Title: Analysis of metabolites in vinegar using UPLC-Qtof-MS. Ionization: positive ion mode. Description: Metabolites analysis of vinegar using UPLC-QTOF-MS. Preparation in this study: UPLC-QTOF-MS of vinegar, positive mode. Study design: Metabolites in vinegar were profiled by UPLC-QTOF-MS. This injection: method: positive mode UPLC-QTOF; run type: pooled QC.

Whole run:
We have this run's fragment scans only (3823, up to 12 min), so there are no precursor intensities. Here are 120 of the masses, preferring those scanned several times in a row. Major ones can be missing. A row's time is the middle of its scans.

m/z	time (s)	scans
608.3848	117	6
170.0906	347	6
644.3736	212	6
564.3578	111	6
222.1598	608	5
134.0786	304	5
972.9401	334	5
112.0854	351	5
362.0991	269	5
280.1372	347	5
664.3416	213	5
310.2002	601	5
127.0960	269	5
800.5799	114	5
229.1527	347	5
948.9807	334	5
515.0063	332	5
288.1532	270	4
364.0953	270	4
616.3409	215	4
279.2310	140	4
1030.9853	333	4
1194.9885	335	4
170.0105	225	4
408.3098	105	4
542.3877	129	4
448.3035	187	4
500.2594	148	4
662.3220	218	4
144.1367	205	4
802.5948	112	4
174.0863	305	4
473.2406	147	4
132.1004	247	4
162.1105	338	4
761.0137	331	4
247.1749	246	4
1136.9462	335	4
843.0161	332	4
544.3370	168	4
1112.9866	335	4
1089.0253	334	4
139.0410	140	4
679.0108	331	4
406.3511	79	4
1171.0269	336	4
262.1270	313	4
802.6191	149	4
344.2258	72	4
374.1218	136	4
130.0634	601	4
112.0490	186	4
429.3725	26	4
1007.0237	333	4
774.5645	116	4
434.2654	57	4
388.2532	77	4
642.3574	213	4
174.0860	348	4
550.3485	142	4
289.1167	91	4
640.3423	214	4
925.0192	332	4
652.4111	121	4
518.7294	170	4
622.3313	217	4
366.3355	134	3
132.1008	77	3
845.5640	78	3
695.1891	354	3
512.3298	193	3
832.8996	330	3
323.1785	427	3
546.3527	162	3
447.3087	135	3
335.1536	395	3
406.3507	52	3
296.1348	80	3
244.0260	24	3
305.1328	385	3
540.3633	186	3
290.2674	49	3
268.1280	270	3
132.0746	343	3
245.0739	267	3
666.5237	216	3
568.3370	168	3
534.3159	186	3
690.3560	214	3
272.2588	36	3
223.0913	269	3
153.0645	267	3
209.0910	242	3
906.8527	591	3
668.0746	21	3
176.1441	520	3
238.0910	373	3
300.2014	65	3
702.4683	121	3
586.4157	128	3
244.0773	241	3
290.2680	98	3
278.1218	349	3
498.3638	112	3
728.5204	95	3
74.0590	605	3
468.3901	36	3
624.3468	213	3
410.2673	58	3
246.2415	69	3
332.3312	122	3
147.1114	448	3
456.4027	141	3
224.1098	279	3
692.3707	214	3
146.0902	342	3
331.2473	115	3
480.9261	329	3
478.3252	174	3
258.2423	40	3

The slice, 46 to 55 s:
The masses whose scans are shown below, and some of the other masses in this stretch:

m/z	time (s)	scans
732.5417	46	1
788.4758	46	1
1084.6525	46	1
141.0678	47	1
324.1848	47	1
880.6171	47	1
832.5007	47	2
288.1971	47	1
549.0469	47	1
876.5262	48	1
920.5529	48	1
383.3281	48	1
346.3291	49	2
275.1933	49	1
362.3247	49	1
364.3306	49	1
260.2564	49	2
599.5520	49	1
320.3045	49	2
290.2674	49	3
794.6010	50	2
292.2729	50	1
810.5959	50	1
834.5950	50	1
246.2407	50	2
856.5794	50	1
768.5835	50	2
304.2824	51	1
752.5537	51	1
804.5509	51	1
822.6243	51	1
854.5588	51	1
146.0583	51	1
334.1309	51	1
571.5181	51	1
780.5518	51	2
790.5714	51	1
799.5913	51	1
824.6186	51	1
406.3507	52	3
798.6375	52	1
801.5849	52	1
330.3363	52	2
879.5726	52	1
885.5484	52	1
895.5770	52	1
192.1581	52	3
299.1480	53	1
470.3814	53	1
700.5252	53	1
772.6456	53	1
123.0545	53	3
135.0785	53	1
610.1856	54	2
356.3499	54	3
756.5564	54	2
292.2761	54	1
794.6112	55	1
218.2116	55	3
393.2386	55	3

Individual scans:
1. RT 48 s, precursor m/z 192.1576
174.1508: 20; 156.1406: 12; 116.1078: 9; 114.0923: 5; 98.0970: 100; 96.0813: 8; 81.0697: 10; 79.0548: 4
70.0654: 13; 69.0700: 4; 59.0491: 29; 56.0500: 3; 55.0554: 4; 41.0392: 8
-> [M+H]+ of Triisopropanolamine (C9H21NO3); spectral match. CC(O)CN(CC(C)O)CC(C)O.
Annotated peaks: m/z 41.0392 C3H5+ | m/z 55.0554 C4H7+ | m/z 56.0500 C3H6N+ | m/z 59.0491 C3H7O+ | m/z 69.0700 C5H9+ | m/z 70.0654 C4H8N+ | m/z 79.0548 C6H7+ | m/z 81.0697 C6H9+ | m/z 96.0813 C6H10N+ | m/z 98.0970 C6H12N+ | m/z 114.0923 C6H12NO+ | m/z 116.1078 C6H14NO+

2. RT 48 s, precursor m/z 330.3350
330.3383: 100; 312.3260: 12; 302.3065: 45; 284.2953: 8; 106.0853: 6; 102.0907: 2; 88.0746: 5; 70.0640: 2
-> Tentative composition C20H44NO2+. Confidence 0.85.
Annotated peaks: m/z 284.2953 C18H38NO+ | m/z 302.3065 C18H40NO2+ | m/z 312.3260 C20H42NO+ | m/z 330.3383 precursor

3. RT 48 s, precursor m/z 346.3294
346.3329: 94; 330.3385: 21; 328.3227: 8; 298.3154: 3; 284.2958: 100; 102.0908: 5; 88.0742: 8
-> The ion is C20H44NO3+. Confidence 1.00. Likely class: Organonitrogen compounds.
Annotated peaks: m/z 88.0742 C4H10NO+ | m/z 102.0908 C5H12NO+ | m/z 284.2958 C18H38NO+ | m/z 328.3227 C20H42NO2+ | m/z 346.3329 precursor

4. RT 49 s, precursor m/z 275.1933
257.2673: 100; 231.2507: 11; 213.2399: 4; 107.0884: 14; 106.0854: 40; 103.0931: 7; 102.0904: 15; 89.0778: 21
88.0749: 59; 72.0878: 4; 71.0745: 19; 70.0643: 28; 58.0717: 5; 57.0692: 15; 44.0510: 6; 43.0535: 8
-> By mass alone: 106.0854 C4H12NO2+, 88.0749 C4H10NO+, 70.0643 C4H8N+, 57.0692 C4H9+, 44.0510 C2H6N+, 43.0535 C3H7+. Commonly read as 70.0643 (proline immonium), though other structures fit. No confident formula. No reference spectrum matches.

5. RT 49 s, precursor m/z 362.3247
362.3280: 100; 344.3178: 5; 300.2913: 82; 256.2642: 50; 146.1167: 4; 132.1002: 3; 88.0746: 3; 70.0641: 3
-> The ion is C20H44NO4+. Confidence 1.00. Likely class: Organonitrogen compounds. Possibly formed in the source.
Annotated peaks: m/z 132.1002 C6H14NO2+ | m/z 146.1167 C7H16NO2+ | m/z 256.2642 C16H34NO+ | m/z 300.2913 C18H38NO2+ | m/z 344.3178 C20H42NO3+ | m/z 362.3280 precursor

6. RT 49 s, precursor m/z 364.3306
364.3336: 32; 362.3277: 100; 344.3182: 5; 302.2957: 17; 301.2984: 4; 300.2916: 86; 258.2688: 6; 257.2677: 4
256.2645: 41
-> Likely formula C20H43NO4 ([M+H]+, ion C20H44NO4+). Confidence 0.85. Likely class: Organonitrogen compounds. What was isolated is the M+2 isotope of that ion.

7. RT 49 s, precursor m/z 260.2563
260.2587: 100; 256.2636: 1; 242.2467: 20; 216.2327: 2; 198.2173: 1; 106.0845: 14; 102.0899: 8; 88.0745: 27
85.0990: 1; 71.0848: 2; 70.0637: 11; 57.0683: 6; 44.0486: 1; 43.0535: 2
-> The ion is C15H34NO2+. Confidence 1.00. Likely class: Fatty Acyls.
Annotated peaks: m/z 43.0535 C3H7+ | m/z 57.0683 C4H9+ | m/z 71.0848 C5H11+ | m/z 216.2327 C13H30NO+ | m/z 242.2467 C15H32NO+ | m/z 260.2587 precursor

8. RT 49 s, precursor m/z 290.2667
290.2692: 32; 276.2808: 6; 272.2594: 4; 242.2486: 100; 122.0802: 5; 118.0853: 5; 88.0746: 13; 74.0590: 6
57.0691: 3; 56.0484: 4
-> [M+H]+ of C16H35NO3; a weak lead is N,N-bis(2-hydroxyethyl)dodecan-1-amine oxide, CCCCCCCCCCCC[N+]([O-])(CCO)CCO or something close to it. Confidence 0.51. Likely class: Organonitrogen compounds.
Annotated peaks: m/z 56.0484 C3H6N+ | m/z 74.0590 C3H8NO+ | m/z 88.0746 C4H10NO+ | m/z 118.0853 C5H12NO2+ | m/z 122.0802 C4H12NO3+ | m/z 242.2486 C15H32NO+ | m/z 290.2692 precursor
Structure candidates for C16H35NO3 [M+H]+, most likely first: N,N-bis(2-hydroxyethyl)dodecan-1-amine oxide, CCCCCCCCCCCC[N+]([O-])(CCO)CCO (0.30) | none of these (0.70)

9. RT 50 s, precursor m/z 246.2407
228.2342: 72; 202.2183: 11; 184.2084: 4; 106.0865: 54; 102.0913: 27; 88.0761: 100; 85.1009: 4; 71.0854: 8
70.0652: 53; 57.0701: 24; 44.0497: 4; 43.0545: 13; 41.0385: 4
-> By mass alone: 106.0865 C4H12NO2+, 88.0761 C4H10NO+, 71.0854 C5H11+, 57.0701 C4H9+, 43.0545 C3H7+. No confident formula. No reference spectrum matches.

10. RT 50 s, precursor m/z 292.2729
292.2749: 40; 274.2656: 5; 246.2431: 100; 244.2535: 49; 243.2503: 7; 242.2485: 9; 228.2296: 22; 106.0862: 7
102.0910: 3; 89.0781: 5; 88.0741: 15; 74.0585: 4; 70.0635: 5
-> Likely formula C16H35NO3 ([M+H]+, ion C16H36NO3+). Confidence 0.78. Likely class: Organonitrogen compounds. What was isolated is the M+2 isotope of that ion.

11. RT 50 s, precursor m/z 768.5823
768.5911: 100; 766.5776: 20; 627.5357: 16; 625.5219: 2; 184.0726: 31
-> Level 3: PC O-36:4 | C44H82NO7P | [M+H]+. Sum composition; the individual chains are not resolved.
Annotated peaks: m/z 627.5357 C41H71O4+ | m/z 768.5911 precursor

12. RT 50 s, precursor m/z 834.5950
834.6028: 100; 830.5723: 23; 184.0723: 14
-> Tentative composition C48H85NO8P+.

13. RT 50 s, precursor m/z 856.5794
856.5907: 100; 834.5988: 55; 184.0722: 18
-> Tentative composition C50H83NO8P+.

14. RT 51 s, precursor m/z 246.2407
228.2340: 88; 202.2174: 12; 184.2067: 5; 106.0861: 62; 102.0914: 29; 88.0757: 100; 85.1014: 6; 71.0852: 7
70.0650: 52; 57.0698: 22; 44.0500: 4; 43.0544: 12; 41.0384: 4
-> By mass alone: 106.0861 C4H12NO2+, 88.0757 C4H10NO+, 85.1014 C6H13+, 71.0852 C5H11+, 57.0698 C4H9+, 43.0544 C3H7+. No confident formula. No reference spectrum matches.

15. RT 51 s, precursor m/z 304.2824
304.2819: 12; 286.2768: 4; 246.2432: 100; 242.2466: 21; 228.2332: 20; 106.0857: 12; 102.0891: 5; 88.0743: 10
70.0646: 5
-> Likely formula C17H37NO3 ([M+H]+, ion C17H38NO3+). Confidence 0.73.
Annotated peaks: m/z 70.0646 C4H8N+ | m/z 88.0743 C4H10NO+ | m/z 102.0891 C5H12NO+ | m/z 106.0857 C4H12NO2+ | m/z 228.2332 C14H30NO+ | m/z 242.2466 C15H32NO+ | m/z 246.2432 C14H32NO2+ | m/z 304.2819 precursor

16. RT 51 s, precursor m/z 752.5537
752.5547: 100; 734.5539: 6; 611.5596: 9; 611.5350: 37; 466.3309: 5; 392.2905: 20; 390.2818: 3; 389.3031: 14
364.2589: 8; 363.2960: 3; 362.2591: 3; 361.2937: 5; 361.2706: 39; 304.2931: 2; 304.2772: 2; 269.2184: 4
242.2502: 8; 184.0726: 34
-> The ion is C43H79NO7P+. Confidence 0.98. Likely class: Glycerophospholipids.
Annotated peaks: m/z 361.2706 C23H37O3+ | m/z 389.3031 C25H41O3+ | m/z 466.3309 C23H49NO6P+ | m/z 611.5350 C41H71O3+ | m/z 752.5547 precursor

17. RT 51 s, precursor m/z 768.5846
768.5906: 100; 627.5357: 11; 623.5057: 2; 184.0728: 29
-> Tentative composition C44H83NO7P+. Confidence 0.81.
Annotated peaks: m/z 627.5357 C41H71O4+ | m/z 768.5906 precursor

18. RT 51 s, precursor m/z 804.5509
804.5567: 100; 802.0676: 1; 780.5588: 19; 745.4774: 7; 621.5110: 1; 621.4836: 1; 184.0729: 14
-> Tentative composition C46H79NO8P+. Confidence 0.72.
Annotated peaks: m/z 745.4774 C43H70O8P+ | m/z 804.5567 precursor

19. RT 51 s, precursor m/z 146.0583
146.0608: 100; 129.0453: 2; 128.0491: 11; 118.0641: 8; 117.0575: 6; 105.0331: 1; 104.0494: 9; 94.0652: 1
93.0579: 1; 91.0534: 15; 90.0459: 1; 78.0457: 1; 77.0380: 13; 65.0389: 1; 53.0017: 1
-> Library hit: 4-Hydroxyquinoline; C9H7NO; [M+H]+; O=c1cc[nH]c2ccccc12. Belongs to Organoheterocyclic compounds > Quinolines and derivatives.
Annotated peaks: m/z 53.0017 C3HO+ | m/z 65.0389 C5H5+ | m/z 77.0380 C6H5+ phenyl | m/z 91.0534 C7H7+ | m/z 104.0494 C7H6N+ | m/z 118.0641 C8H8N+ | m/z 128.0491 C9H6N+ | m/z 146.0608 precursor

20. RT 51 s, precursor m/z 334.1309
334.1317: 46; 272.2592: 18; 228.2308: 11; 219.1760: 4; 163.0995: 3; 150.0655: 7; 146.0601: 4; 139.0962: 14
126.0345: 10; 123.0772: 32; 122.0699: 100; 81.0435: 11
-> No confident formula. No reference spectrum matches.

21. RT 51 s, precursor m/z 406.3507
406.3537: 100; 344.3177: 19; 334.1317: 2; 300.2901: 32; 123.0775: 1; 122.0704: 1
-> [M+H]+ of C22H47NO5; a weak lead is CCCCCCCCCCCCN(CCOCCO)CCOCCOCCO or something close to it. Confidence 0.66.
Annotated peaks: m/z 300.2901 C18H38NO2+ | m/z 344.3177 C20H42NO3+ | m/z 406.3537 precursor

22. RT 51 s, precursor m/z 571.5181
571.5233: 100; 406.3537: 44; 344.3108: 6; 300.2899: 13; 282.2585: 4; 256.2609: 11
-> Formula candidates: C37H67N2O2+, score 0.21. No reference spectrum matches.

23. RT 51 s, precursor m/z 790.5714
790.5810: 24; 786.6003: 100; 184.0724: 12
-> Comes out with scan 11, and together they fit one molecule, C44H82NO7P, as [M+H]+ there and [M+Na]+ here. So this ion is probably C44H82NNaO7P+.

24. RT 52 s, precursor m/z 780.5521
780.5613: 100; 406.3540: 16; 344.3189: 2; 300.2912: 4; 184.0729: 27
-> PC 36:5, C44H78NO8P, [M+H]+; phosphatidylcholine by its class-specific fragments. Only the total of carbons and double bonds is known.

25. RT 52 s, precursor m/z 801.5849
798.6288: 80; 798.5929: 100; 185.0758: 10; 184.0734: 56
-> Tentative composition C47H82N2O6P+.

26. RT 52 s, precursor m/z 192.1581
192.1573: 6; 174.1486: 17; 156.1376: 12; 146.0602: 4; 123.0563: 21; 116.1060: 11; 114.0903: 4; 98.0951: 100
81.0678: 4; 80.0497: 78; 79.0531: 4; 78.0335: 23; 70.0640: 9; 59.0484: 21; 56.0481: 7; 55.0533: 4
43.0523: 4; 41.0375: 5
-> Level 3: C9H21NO3 | [M+H]+ | Triisopropanolamine or isomer | CC(O)CN(CC(C)O)CC(C)O.
Annotated peaks: m/z 41.0375 C3H5+ | m/z 43.0523 C3H7+ | m/z 55.0533 C4H7+ | m/z 56.0481 C3H6N+ | m/z 59.0484 C3H7O+ | m/z 70.0640 C4H8N+ | m/z 79.0531 C6H7+ | m/z 81.0678 C6H9+ | m/z 98.0951 C6H12N+ | m/z 114.0903 C6H12NO+ | m/z 116.1060 C6H14NO+ | m/z 156.1376 C9H18NO+ | m/z 174.1486 C9H20NO2+ | m/z 192.1573 precursor

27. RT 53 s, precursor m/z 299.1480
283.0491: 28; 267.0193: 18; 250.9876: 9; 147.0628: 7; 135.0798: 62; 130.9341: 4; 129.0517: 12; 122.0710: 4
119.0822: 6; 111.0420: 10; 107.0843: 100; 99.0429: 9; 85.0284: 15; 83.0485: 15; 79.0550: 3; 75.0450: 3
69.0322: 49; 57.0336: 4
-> Likely formula C15H22O6 ([M+H]+, ion C15H23O6+). Confidence 0.89.
Annotated peaks: m/z 57.0336 C3H5O+ | m/z 69.0322 C4H5O+ | m/z 83.0485 C5H7O+ | m/z 85.0284 C4H5O2+ | m/z 99.0429 C5H7O2+ | m/z 107.0843 C8H11+ | m/z 111.0420 C6H7O2+ | m/z 135.0798 C9H11O+ | m/z 147.0628 C6H11O4+
Structure candidates for C15H22O6 [M+H]+, most likely first: Cc1ccc(C2OC(CO)C(O)C(C(O)CO)O2)cc1C (0.11) | none of these (0.89)

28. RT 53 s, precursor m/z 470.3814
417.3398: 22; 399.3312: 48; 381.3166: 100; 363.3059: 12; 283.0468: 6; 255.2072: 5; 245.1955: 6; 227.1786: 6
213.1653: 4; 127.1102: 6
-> The ion is C27H52NO5+. Confidence 0.99. Likely class: Steroids and steroid derivatives.
Annotated peaks: m/z 127.1102 C8H15O+ | m/z 227.1786 C17H23+ | m/z 255.2072 C19H27+ | m/z 363.3059 C20H43O5+ | m/z 381.3166 C27H41O+

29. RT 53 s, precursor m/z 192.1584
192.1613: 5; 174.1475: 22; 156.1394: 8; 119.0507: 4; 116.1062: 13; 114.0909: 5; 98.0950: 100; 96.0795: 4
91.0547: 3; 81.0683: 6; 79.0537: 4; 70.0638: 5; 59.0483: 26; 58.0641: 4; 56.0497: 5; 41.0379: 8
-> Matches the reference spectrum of Triisopropanolamine. Formula C9H21NO3, ion [M+H]+, structure CC(O)CN(CC(C)O)CC(C)O.
Annotated peaks: m/z 41.0379 C3H5+ | m/z 56.0497 C3H6N+ | m/z 58.0641 C3H8N+ | m/z 59.0483 C3H7O+ | m/z 70.0638 C4H8N+ | m/z 79.0537 C6H7+ | m/z 81.0683 C6H9+ | m/z 96.0795 C6H10N+ | m/z 98.0950 C6H12N+ | m/z 114.0909 C6H12NO+ | m/z 116.1062 C6H14NO+ | m/z 174.1475 C9H20NO2+

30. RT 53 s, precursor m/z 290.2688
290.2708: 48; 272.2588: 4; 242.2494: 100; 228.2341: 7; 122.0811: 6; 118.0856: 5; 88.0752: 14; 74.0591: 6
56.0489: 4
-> The ion is C16H36NO3+.

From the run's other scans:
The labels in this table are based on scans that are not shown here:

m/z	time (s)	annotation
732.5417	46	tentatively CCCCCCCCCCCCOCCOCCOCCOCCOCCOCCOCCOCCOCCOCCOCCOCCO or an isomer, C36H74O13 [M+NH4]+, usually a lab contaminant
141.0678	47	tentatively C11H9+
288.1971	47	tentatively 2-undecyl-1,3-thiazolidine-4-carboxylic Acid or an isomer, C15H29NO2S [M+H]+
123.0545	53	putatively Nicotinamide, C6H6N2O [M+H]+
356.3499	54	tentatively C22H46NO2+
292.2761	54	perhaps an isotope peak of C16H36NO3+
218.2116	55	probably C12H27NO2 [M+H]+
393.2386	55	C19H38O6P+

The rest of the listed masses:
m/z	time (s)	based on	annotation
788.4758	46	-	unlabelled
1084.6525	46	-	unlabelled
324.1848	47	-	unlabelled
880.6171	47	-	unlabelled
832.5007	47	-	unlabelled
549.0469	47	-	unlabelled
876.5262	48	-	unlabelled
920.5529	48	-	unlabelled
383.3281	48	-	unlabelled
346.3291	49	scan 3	C20H44NO3+
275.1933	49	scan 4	unlabelled
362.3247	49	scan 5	C20H44NO4+
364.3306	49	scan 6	perhaps an isotope peak of C20H44NO4+
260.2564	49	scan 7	C15H34NO2+
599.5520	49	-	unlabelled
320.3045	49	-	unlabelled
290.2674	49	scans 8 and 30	tentatively N,N-bis(2-hydroxyethyl)dodecan-1-amine oxide or an isomer, C16H35NO3 [M+H]+, usually a lab contaminant
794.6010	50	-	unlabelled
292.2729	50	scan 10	perhaps an isotope peak of C16H36NO3+
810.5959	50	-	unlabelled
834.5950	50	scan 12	tentatively C48H85NO8P+
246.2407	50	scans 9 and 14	unlabelled
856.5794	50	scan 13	tentatively C50H83NO8P+
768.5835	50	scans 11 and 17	PC O-36:4, C44H82NO7P [M+H]+
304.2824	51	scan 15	probably C17H37NO3 [M+H]+
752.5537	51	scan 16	C43H79NO7P+
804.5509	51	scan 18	tentatively C46H79NO8P+
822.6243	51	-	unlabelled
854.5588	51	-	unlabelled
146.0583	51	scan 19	putatively 4-Hydroxyquinoline, C9H7NO [M+H]+
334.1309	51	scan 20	unlabelled
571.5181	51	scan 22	unlabelled
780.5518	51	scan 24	PC 36:5, C44H78NO8P [M+H]+
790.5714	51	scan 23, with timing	probably [M+Na]+ of the molecule that gives 768.5835 (PC O-36:4)
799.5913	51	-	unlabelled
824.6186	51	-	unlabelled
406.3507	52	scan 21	tentatively CCCCCCCCCCCCN(CCOCCO)CCOCCOCCO or an isomer, C22H47NO5 [M+H]+, usually a lab contaminant
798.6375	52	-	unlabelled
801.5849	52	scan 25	tentatively C47H82N2O6P+
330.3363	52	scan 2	tentatively C20H44NO2+
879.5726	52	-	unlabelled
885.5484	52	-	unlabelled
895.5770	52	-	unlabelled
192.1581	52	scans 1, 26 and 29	putatively Triisopropanolamine, C9H21NO3 [M+H]+, usually a lab contaminant
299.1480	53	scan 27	probably C15H22O6 [M+H]+
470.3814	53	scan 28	C27H52NO5+
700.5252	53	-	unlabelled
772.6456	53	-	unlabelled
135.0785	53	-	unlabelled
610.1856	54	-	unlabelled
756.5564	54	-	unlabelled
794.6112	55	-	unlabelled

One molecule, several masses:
- At 50 s, 2 masses probably come from one molecule, PC O-36:4 (C44H82NO7P): 768.5835 [M+H]+ and 790.5714 [M+Na]+.